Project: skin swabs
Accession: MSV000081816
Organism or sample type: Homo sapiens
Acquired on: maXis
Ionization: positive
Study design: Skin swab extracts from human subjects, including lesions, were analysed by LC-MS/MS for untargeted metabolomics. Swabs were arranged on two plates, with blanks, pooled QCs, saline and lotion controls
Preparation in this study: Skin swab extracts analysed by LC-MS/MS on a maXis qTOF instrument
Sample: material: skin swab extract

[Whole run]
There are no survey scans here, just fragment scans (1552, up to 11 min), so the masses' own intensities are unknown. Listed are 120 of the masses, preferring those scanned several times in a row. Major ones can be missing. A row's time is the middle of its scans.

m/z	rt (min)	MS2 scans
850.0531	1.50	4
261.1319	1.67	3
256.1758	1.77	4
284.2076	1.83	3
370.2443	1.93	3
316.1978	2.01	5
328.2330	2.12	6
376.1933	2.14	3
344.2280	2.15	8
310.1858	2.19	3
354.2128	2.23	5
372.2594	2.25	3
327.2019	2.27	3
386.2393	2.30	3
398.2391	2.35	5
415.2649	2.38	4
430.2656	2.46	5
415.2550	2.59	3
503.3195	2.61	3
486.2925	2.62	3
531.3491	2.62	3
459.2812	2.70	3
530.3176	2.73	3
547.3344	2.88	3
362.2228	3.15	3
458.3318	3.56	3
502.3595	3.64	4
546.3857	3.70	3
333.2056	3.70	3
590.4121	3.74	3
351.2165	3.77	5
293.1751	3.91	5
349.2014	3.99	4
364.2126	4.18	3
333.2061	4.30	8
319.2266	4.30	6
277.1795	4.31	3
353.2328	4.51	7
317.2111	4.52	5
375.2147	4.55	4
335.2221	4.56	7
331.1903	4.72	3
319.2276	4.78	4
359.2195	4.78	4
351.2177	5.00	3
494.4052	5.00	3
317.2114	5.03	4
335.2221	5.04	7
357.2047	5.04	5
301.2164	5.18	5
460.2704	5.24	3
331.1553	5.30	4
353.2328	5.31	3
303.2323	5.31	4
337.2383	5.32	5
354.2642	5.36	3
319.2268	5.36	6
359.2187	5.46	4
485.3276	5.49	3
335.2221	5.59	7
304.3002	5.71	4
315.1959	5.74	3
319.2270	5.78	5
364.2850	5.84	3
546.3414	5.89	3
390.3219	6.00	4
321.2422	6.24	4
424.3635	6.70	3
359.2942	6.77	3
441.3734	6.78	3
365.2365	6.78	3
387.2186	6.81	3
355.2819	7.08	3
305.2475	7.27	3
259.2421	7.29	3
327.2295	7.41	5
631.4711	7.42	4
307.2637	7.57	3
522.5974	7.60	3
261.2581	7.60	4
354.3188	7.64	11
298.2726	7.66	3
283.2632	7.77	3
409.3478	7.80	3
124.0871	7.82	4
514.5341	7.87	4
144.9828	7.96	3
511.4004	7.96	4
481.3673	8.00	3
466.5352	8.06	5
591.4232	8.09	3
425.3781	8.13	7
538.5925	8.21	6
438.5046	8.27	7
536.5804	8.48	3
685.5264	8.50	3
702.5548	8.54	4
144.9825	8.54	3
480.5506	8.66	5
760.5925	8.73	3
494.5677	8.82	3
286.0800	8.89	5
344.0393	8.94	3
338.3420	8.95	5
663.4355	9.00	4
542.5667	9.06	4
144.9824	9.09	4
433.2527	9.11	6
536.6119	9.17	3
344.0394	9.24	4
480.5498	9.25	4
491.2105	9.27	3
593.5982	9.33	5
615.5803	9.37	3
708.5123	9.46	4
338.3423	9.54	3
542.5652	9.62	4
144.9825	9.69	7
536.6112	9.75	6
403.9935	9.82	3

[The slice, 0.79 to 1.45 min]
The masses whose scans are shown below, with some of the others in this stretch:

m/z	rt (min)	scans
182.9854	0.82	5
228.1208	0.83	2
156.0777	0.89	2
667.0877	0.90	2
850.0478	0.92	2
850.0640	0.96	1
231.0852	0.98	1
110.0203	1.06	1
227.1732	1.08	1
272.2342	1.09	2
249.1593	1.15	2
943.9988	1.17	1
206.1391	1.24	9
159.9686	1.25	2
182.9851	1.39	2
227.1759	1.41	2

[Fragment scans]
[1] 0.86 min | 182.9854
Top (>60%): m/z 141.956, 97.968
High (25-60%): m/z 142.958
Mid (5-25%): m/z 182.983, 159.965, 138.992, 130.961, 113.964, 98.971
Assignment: Likely inorganic or metal-containing ion. Confidence 0.80.

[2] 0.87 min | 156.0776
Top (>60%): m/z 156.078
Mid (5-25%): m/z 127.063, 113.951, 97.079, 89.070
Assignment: Tentative composition C6H10N3O2+. This scan alone may not settle the call.

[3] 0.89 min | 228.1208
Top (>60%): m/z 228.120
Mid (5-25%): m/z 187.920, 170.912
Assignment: Tentative composition C9H19NNaO4+. Another ion of the same compound would help confirm this.

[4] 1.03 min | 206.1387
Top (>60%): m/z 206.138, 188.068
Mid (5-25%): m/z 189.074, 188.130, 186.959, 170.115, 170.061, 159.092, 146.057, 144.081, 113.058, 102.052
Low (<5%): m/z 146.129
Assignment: Tentative composition C9H20NO4+.

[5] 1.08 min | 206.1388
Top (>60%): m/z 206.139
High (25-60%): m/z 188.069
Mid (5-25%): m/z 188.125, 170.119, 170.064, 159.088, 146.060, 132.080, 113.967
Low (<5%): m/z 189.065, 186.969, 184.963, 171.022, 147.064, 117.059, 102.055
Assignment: The ion is C9H20NO4+. This scan alone may not settle the call.

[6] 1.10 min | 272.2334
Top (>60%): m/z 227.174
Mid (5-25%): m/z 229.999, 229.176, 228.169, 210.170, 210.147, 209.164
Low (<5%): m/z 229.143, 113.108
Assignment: Formula candidates: C14H30N3O2+, score 0.44. Neutral losses: C2H7N to 227.174.

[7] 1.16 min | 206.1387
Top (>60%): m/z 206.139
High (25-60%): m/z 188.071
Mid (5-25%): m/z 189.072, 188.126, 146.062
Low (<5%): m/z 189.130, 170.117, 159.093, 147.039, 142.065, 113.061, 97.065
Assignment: Tentative composition C9H20NO4+.

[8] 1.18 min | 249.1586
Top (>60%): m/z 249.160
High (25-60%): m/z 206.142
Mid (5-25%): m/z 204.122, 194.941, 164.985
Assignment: Tentative composition C12H22N2NaO2+. Another ion of the same compound would help confirm this.

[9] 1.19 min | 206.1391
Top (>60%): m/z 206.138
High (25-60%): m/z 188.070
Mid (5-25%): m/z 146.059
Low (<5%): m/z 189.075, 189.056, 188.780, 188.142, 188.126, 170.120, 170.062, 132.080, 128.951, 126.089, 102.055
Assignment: The ion is C9H20NO4+.

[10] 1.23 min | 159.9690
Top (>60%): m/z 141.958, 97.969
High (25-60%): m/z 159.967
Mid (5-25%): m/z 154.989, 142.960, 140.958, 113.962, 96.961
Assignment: Tentative composition C4H2NO4S+. This scan alone may not settle the call. Confidence 0.80.
Peaks:
141.958: C4NO3S+
113.962: C3NO2S+
97.969: C3NOS+

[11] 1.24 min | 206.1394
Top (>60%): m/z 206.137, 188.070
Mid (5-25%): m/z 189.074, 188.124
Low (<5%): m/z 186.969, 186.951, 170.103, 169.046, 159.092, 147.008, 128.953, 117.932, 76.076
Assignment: Tentative composition C9H20NO4+.

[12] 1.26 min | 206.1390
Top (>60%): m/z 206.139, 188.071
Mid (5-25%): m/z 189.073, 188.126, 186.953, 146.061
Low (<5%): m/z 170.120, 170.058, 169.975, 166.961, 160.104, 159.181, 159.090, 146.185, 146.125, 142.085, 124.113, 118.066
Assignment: The ion is C9H20NO4+.

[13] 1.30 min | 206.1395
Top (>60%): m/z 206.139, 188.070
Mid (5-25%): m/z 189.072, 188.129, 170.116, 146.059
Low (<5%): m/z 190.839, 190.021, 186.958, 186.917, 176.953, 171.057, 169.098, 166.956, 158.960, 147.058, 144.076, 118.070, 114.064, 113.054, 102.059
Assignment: The ion is C9H20NO4+.

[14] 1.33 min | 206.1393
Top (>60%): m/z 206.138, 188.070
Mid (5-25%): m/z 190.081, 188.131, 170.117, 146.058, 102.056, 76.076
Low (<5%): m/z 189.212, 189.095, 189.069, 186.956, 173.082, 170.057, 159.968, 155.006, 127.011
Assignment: The ion is C9H20NO4+. This scan alone may not settle the call.

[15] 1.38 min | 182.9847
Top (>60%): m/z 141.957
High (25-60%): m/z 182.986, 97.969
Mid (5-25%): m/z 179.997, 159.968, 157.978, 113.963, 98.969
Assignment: Likely inorganic or metal-containing ion. This scan alone may not settle the call. Confidence 0.76.

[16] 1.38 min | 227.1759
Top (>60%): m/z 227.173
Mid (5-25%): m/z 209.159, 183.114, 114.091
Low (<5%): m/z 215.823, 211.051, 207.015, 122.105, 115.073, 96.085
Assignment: Tentative composition C12H23N2O2+. This scan alone may not settle the call.

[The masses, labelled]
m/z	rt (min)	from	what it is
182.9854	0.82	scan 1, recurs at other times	probably an inorganic or metal-containing ion (perhaps background, or a peak's tail)
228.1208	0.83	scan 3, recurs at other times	tentatively C9H19NNaO4+ (perhaps background, or a peak's tail)
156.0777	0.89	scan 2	tentatively C6H10N3O2+
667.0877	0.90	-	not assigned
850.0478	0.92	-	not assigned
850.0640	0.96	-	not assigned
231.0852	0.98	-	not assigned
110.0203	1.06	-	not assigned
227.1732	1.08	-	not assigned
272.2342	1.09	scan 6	not assigned
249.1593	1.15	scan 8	tentatively C12H22N2NaO2+
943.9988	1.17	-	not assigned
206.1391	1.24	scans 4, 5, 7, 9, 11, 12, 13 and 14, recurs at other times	tentatively C9H20NO4+ (perhaps background, or a peak's tail)
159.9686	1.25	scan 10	tentatively C4H2NO4S+
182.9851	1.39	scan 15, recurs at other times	probably an inorganic or metal-containing ion (perhaps background, or a peak's tail)
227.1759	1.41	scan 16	tentatively C12H23N2O2+